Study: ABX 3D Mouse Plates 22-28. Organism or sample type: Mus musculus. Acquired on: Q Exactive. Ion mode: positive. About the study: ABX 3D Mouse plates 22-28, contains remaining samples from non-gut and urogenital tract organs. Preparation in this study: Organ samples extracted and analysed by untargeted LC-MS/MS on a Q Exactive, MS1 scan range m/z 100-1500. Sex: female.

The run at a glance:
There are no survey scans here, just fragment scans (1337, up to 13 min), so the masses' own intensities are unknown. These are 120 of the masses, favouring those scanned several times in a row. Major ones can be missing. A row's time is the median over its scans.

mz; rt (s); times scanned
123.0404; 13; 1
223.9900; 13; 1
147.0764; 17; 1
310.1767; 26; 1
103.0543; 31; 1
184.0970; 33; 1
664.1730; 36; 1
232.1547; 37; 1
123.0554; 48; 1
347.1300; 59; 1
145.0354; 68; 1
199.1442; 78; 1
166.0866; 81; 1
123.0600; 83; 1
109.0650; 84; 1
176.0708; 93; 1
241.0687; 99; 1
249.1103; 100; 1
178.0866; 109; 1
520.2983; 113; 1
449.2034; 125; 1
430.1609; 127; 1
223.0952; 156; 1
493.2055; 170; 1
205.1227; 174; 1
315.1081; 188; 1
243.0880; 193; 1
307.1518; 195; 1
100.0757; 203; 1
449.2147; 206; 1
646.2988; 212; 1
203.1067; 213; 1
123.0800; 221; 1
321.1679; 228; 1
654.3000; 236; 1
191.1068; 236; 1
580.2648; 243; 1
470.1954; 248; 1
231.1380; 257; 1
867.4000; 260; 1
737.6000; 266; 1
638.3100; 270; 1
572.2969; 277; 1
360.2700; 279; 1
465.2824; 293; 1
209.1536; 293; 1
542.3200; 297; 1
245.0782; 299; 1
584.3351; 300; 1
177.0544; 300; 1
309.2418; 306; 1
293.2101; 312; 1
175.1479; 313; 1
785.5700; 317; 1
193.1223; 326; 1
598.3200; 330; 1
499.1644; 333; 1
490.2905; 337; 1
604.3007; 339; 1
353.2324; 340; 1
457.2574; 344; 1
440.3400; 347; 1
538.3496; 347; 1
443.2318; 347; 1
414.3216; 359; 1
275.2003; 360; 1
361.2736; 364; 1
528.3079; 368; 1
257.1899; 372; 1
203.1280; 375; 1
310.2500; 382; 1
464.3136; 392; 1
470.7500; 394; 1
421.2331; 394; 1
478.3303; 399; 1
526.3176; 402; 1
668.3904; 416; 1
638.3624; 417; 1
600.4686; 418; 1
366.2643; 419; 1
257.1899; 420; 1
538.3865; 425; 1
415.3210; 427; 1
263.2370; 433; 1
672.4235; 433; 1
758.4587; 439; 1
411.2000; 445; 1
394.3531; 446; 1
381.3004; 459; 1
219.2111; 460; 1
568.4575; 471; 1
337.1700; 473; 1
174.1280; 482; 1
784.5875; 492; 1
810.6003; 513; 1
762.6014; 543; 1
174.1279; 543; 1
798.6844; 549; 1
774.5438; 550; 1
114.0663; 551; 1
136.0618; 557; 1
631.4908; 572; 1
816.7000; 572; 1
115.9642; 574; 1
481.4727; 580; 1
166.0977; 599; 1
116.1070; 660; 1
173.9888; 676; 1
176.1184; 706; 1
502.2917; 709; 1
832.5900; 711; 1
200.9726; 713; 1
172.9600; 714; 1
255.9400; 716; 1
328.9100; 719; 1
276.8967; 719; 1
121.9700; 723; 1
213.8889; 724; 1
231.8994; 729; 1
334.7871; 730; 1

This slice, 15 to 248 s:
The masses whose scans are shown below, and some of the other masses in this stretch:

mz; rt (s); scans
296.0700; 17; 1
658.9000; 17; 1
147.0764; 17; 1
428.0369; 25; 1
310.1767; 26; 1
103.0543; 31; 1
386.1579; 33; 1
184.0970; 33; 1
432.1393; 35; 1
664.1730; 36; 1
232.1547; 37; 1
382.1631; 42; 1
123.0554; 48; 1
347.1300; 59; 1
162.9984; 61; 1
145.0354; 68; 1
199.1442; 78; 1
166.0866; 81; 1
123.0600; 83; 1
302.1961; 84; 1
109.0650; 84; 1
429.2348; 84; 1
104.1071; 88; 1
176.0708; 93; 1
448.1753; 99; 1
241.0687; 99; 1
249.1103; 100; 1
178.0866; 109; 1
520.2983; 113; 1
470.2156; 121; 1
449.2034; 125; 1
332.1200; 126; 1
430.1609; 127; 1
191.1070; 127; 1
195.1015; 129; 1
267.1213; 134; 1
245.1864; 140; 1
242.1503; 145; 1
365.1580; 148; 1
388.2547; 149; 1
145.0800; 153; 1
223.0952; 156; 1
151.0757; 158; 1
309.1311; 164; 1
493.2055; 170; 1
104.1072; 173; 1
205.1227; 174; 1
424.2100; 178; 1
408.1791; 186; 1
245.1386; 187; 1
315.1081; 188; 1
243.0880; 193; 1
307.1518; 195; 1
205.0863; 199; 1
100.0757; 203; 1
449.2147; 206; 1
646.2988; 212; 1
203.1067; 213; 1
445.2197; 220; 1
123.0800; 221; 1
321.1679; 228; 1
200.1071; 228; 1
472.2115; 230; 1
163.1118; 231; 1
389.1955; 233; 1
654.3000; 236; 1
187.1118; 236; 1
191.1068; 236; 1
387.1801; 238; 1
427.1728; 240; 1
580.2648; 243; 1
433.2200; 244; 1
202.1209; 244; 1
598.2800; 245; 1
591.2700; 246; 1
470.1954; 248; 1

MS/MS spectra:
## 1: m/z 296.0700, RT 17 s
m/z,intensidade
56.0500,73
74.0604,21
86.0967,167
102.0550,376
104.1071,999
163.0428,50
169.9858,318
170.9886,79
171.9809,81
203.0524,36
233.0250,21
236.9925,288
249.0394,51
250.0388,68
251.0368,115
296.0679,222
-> Fragments with one fitting formula: 102.0550 C4H8NO2+, 86.0967 C5H12N+, 56.0500 C3H6N+. Often a marker: 86.0967 (leucine or isoleucine immonium); isomers are possible.

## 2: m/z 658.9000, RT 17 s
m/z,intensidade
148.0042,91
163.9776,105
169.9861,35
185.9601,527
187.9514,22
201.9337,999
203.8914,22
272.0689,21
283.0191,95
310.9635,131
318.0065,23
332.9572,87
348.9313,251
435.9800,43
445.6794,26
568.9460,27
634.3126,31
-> Likely inorganic or metal-containing ion. (p = 0.80)

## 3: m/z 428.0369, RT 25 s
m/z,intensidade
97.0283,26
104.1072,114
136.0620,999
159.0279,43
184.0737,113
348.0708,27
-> [M+H]+ of C10H15N5O10P2; best candidate, uncertain: Adenosine 5'-diphosphate, Nc1ncnc2c1ncn2C1OC(COP(=O)(O)OP(=O)(O)O)C(O)C1O. (p = 0.68).
Ranked candidates for C10H15N5O10P2 [M+H]+:
Adenosine 5'-diphosphate, Nc1ncnc2c1ncn2C1OC(COP(=O)(O)OP(=O)(O)O)C(O)C1O, p=68%
Adenosine 3',5'-diphosphate, Nc1ncnc2c1ncn2C1OC(COP(=O)(O)O)C(OP(=O)(O)O)C1O, p=5%
something else, p=27%
Peak assignments:
136.0620 C5H6N5+

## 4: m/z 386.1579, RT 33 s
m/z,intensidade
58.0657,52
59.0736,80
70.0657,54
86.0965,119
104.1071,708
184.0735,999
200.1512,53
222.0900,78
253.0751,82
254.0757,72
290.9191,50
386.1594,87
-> Tentatively the lipid LPC 6:1;O2 (C14H28NO9P, [M+H]+). (p = 0.57).
Peak assignments:
58.0657 C3H8N+
70.0657 C4H8N+
86.0965 C5H12N+
104.1071 C5H14NO+
184.0735 C5H15NO4P+
222.0900 C8H17NO4P+
386.1594 precursor

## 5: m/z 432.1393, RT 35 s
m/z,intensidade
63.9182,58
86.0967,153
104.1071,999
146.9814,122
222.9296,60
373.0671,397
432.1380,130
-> Precursor loses C3H9N to 373.0671. Candidate ion formulas, none certain: C16H28NNaO9P+ 0.56. Top candidate: [M+Na]+ of C16H28NO9P. Under C16H28NNaO9P+: assigned product ions: 373.0671 C13H19NaO9P+, 146.9814 C2H5NaO4P+, 104.1071 C5H14NO+, 86.0967 C5H12N+.

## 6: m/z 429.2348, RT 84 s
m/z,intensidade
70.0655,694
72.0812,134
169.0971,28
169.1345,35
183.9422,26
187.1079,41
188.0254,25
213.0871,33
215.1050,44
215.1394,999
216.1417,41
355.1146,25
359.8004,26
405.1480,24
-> Likely formula C19H32N4O7 ([M+H]+, ion C19H33N4O7+). (p = 1.00). Class: Polypeptides.
Ranked candidates for C19H32N4O7 [M+H]+:
CC(C)C(N)C(=O)NC(CC(=O)O)C(=O)N1CCCC1C(=O)NC(C(=O)O)C(C)C (in silico), p=22%
something else, p=78%
Peak assignments:
70.0655 C4H8N+
72.0812 C4H10N+
187.1079 C8H15N2O3+
215.1394 C10H19N2O3+

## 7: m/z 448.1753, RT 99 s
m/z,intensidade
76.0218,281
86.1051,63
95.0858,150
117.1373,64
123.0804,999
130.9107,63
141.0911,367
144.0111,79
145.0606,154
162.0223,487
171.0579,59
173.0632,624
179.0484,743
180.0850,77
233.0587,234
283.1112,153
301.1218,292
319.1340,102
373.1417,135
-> Composition C18H30N3O8S+; not identified further. (p = 0.99). Class: Carboxylic acids and derivatives.
Peak assignments:
76.0218 C2H6NS+
95.0858 C7H11+
123.0804 C8H11O+
141.0911 C8H13O2+
144.0111 C5H6NO2S+
145.0606 C5H9N2O3+
162.0223 C5H8NO3S+
171.0579 C7H11N2OS+
173.0632 C8H13O2S+
179.0484 C5H11N2O3S+
180.0850 C10H14NS+
283.1112 C13H19N2O3S+
301.1218 C13H21N2O4S+

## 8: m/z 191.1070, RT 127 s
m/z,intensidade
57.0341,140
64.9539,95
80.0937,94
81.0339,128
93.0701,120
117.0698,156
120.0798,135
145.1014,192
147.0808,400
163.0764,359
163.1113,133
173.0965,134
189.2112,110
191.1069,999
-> Precursor loses H2O to 173.0965, CO to 163.1113, C2H4 to 163.0764, CH2O2 to 145.1014. Fragments with one fitting formula: 145.1014 C11H13+, 117.0698 C9H9+, 93.0701 C7H9+, 81.0339 C5H5O+, 57.0341 C3H5O+.

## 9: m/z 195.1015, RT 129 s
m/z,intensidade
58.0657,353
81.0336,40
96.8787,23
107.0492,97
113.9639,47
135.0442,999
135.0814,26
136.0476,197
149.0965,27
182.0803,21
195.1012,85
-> Likely formula C11H14O3 ([M+H]+, ion C11H15O3+). (p = 0.95).
Peak assignments:
107.0492 C7H7O+ (loss of C4H8O2)
135.0442 C8H7O2+ (loss of C3H8O)
195.1012 precursor

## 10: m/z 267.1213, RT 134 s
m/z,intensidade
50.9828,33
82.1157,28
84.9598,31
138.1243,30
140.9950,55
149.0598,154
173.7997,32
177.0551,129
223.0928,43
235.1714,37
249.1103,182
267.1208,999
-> Best ion formula, uncertain: C12H20NaO5+. (p = 0.67).
Peak assignments:
149.0598 C9H9O2+
249.1103 C12H18NaO4+ (loss of H2O)
267.1208 precursor

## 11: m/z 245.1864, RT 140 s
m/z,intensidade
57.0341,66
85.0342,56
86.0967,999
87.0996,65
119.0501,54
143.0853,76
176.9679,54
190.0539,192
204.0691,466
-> Likely formula C12H24N2O3 ([M+H]+, ion C12H25N2O3+). (p = 0.84). Class: Carboxylic acids and derivatives.
Ranked candidates for C12H24N2O3 [M+H]+:
Leucylleucine, CC(C)CC(N)C(=O)NC(CC(C)C)C(=O)O, p=46%
something else, p=54%
Peak assignments:
57.0341 C3H5O+
86.0967 C5H12N+
119.0501 C8H7O+

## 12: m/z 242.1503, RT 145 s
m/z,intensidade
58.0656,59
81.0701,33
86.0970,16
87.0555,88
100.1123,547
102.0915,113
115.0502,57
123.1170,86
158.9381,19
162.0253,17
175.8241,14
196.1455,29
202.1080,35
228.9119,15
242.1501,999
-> Best ion formula, uncertain: C11H20N3O3+. (p = 0.66).
Peak assignments:
58.0656 C3H8N+
81.0701 C6H9+
87.0555 C3H7N2O+
100.1123 C6H14N+
102.0915 C5H12NO+
115.0502 C4H7N2O2+
123.1170 C9H15+
196.1455 C10H18N3O+ (loss of CH2O2)
242.1501 precursor

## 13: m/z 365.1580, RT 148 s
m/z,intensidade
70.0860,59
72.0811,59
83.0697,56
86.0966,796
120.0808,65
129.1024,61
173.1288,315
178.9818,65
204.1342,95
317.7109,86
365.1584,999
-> Fragments with one fitting formula: 173.1288 C8H17N2O2+, 129.1024 C6H13N2O+, 120.0808 C8H10N+, 86.0966 C5H12N+, 72.0811 C4H10N+. Often a marker: 86.0966 (leucine or isoleucine immonium); isomers are possible.

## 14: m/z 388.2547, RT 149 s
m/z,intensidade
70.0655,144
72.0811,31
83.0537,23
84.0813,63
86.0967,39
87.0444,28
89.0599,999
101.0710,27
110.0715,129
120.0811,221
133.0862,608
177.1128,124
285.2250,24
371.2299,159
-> Composition C16H38NO9+; not identified further. (p = 0.99). Class: Organooxygen compounds.
Peak assignments:
89.0599 C4H9O2+
133.0862 C6H13O3+
177.1128 C8H17O4+

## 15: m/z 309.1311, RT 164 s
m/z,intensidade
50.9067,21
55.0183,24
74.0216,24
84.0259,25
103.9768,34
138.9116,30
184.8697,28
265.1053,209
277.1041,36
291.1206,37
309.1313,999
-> Composition C14H22NaO6+; not identified further. (p = 0.91).
Ranked candidates for C14H22O6 [M+Na]+:
COC(=O)C1C(=O)CCC(OC)C1CCC1OCCO1, p=9%
2-[2-[2-[2-(2-hydroxyethoxy)ethoxy]phenoxy]ethoxy]ethanol, OCCOCCOc1ccccc1OCCOCCO, p=4%
something else, p=87%
Peak assignments:
55.0183 C3H3O+
265.1053 C12H18NaO5+ (loss of C2H4O)
277.1041 C13H18NaO5+ (loss of CH4O)
291.1206 C14H20NaO5+ (loss of H2O)
309.1313 precursor

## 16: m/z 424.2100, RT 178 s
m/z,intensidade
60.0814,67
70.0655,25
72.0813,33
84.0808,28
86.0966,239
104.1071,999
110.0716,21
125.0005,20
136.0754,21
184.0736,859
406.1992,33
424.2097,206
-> Likely formula C18H34NO8P ([M+H]+, ion C18H35NO8P+). (p = 0.91). Class: Glycerophospholipids.
Peak assignments:
60.0814 C3H10N+
86.0966 C5H12N+
104.1071 C5H14NO+
184.0736 C5H15NO4P+
424.2097 precursor

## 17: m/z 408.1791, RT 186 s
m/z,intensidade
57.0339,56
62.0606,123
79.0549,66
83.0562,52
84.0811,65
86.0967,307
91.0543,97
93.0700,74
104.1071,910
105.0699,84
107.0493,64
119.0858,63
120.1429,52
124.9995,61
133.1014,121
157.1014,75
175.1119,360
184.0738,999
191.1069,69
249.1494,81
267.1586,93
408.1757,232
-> Formula only (level 4): C17H22FN7O4, [M+H]+.
Peak assignments:
57.0339 C3H5O+
62.0606 C2H8NO+
84.0811 C5H10N+
86.0967 C5H12N+
91.0543 C7H7+
93.0700 C7H9+
104.1071 C5H14NO+
105.0699 C8H9+
107.0493 C7H7O+
133.1014 C10H13+
157.1014 C12H13+
175.1119 C12H15O+
191.1069 C12H15O2+
408.1757 precursor

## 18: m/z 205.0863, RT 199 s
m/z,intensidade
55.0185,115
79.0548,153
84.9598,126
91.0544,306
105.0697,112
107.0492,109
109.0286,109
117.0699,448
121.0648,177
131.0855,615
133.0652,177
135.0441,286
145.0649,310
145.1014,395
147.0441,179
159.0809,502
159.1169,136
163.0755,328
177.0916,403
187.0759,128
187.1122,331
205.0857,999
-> Composition C12H13O3+; not identified further. (p = 1.00).
Peak assignments:
55.0185 C3H3O+
79.0548 C6H7+
91.0544 C7H7+
105.0697 C8H9+
107.0492 C7H7O+ (loss of C5H6O2)
109.0286 C6H5O2+ (loss of C6H8O)
117.0699 C9H9+ (loss of C3H4O3)
121.0648 C8H9O+ (loss of C4H4O2)
131.0855 C10H11+ (loss of C2H2O3)
133.0652 C9H9O+ (loss of C3H4O2)
135.0441 C8H7O2+ (loss of C4H6O)
145.0649 C10H9O+ (loss of C2H4O2)
147.0441 C9H7O2+ (loss of C3H6O)
159.0809 C11H11O+ (loss of CH2O2)
163.0755 C10H11O2+ (loss of C2H2O)
177.0916 C11H13O2+ (loss of CO)
187.0759 C12H11O2+ (loss of H2O)
205.0857 precursor

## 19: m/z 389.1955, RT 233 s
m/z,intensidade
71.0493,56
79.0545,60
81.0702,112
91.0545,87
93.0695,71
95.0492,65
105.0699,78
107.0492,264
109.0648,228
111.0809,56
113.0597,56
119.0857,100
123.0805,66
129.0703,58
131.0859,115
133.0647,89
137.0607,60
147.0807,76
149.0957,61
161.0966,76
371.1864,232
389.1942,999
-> Composition C22H29O6+; not identified further. (p = 0.99).
Peak assignments:
71.0493 C4H7O+
79.0545 C6H7+
81.0702 C6H9+
91.0545 C7H7+
93.0695 C7H9+
95.0492 C6H7O+
105.0699 C8H9+
107.0492 C7H7O+
109.0648 C7H9O+
111.0809 C7H11O+
113.0597 C6H9O2+
119.0857 C9H11+
123.0805 C8H11O+
129.0703 C10H9+
131.0859 C10H11+
133.0647 C9H9O+
137.0607 C8H9O2+
147.0807 C10H11O+
149.0957 C10H13O+
161.0966 C11H13O+
371.1864 C22H27O5+ (loss of H2O)
389.1942 precursor

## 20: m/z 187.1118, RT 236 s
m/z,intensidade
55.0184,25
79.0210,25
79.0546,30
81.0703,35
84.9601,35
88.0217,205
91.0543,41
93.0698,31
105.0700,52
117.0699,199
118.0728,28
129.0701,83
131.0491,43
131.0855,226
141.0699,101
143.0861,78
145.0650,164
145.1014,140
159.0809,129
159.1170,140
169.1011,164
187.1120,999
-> Composition C13H15O+; not identified further. (p = 0.99).
Peak assignments:
55.0184 C3H3O+
79.0546 C6H7+
81.0703 C6H9+
91.0543 C7H7+ (loss of C6H8O)
93.0698 C7H9+ (loss of C6H6O)
105.0700 C8H9+ (loss of C5H6O)
117.0699 C9H9+ (loss of C4H6O)
129.0701 C10H9+ (loss of C3H6O)
131.0491 C9H7O+ (loss of C4H8)
131.0855 C10H11+ (loss of C3H4O)
141.0699 C11H9+ (loss of C2H6O)
143.0861 C11H11+ (loss of C2H4O)
145.0650 C10H9O+ (loss of C3H6)
145.1014 C11H13+ (loss of C2H2O)
159.0809 C11H11O+ (loss of C2H4)
159.1170 C12H15+ (loss of CO)
169.1011 C13H13+ (loss of H2O)
187.1120 precursor

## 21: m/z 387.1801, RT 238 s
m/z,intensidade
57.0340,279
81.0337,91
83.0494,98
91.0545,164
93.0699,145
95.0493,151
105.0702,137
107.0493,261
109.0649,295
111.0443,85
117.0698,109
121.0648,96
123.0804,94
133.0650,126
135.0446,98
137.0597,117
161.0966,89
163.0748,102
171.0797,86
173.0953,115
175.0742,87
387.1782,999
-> Fragments with one fitting formula: 123.0804 C8H11O+, 121.0648 C8H9O+, 117.0698 C9H9+, 111.0443 C6H7O2+, 109.0649 C7H9O+, 107.0493 C7H7O+, 105.0702 C8H9+, 95.0493 C6H7O+, 93.0699 C7H9+, 91.0545 C7H7+, 83.0494 C5H7O+, 81.0337 C5H5O+, 57.0340 C3H5O+. Often a marker: 91.0545 (benzyl or tropylium); isomers are possible.

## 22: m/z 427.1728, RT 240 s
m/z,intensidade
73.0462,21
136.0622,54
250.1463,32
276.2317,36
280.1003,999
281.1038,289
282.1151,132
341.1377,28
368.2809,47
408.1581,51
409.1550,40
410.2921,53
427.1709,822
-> Best ion formula, uncertain: C22H28NaO7+. Another ion of the same compound would help confirm this.

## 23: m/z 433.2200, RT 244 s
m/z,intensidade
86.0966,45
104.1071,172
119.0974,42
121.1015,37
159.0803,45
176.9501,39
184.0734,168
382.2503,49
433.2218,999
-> Fragments with one fitting formula: 121.1015 C9H13+, 104.1071 C5H14NO+, 86.0966 C5H12N+. Often a marker: 104.1071 (choline); isomers are possible.

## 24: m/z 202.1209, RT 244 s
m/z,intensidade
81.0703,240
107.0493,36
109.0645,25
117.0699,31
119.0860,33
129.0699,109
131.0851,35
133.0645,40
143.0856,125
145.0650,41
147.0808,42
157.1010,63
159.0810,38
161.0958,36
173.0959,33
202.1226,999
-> Fragments with one fitting formula: 157.1010 C12H13+, 143.0856 C11H11+, 131.0851 C10H11+, 129.0699 C10H9+, 119.0860 C9H11+, 117.0699 C9H9+, 107.0493 C7H7O+, 81.0703 C6H9+.

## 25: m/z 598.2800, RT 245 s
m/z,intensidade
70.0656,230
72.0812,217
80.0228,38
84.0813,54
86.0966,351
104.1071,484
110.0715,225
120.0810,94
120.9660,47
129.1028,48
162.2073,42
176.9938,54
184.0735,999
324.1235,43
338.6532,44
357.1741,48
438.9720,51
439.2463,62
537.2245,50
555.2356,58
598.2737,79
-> Fragments with one fitting formula: 120.0810 C8H10N+, 110.0715 C5H8N3+, 104.1071 C5H14NO+, 86.0966 C5H12N+, 84.0813 C5H10N+, 72.0812 C4H10N+, 70.0656 C4H8N+. Often a marker: 110.0715 (histidine immonium), 104.1071 (choline), 70.0656 (proline immonium); isomers are possible.

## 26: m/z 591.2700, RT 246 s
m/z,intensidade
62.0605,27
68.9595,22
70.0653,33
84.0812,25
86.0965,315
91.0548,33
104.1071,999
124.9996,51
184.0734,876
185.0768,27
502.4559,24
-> Fragments with one fitting formula: 104.1071 C5H14NO+, 86.0965 C5H12N+. Often a marker: 104.1071 (choline); isomers are possible. Candidate ion formulas, none certain: C33H39N2O8+ 0.25.

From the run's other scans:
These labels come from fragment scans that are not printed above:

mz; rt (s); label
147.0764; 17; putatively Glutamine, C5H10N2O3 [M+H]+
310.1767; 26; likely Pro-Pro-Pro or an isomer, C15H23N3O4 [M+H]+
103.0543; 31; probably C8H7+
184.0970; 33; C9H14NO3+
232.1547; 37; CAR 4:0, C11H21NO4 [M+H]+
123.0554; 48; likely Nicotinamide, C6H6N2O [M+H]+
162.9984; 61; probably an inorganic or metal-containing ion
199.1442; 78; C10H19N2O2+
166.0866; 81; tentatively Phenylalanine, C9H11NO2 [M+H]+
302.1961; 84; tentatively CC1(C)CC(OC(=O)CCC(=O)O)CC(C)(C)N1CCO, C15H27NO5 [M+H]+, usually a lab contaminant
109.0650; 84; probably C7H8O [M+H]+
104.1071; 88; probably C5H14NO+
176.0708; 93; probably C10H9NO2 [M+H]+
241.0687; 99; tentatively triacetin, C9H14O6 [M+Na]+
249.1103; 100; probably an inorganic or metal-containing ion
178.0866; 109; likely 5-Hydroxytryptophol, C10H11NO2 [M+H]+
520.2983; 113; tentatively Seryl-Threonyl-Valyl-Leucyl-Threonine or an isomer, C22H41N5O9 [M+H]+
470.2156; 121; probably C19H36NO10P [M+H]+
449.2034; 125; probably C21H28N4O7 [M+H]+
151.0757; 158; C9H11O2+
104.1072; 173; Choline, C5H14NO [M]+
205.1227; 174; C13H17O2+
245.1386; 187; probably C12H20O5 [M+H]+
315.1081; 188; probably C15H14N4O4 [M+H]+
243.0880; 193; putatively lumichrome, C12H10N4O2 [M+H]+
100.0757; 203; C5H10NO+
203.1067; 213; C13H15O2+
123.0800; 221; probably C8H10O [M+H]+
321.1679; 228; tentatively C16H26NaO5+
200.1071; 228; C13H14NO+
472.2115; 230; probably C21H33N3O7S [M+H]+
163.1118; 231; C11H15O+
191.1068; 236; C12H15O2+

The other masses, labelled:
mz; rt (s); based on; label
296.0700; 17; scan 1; unknown
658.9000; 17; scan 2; probably an inorganic or metal-containing ion
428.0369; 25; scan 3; tentatively Adenosine 5'-diphosphate, C10H15N5O10P2 [M+H]+
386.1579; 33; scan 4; tentatively LPC 6:1;O2, C14H28NO9P [M+H]+
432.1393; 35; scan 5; unknown
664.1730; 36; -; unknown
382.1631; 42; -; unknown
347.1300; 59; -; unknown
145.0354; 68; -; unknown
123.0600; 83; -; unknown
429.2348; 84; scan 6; probably C19H32N4O7 [M+H]+
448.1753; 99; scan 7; C18H30N3O8S+
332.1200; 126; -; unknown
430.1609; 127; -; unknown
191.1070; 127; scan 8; unknown
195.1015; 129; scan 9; probably C11H14O3 [M+H]+
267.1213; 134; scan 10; tentatively C12H20NaO5+
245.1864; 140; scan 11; probably C12H24N2O3 [M+H]+
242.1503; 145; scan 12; tentatively C11H20N3O3+
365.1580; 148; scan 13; unknown
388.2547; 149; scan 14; C16H38NO9+
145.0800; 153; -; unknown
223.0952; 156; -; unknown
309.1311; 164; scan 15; C14H22NaO6+
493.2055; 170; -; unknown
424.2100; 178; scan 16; probably C18H34NO8P [M+H]+
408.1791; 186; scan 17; probably C17H22FN7O4 [M+H]+
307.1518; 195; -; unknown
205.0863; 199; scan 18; C12H13O3+
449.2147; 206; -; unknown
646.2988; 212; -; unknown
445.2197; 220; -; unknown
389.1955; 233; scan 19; C22H29O6+
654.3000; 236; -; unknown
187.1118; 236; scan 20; C13H15O+
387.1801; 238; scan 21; unknown
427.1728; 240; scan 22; tentatively C22H28NaO7+
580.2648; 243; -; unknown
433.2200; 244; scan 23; unknown
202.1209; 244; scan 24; unknown
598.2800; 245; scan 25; unknown
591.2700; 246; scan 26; unknown
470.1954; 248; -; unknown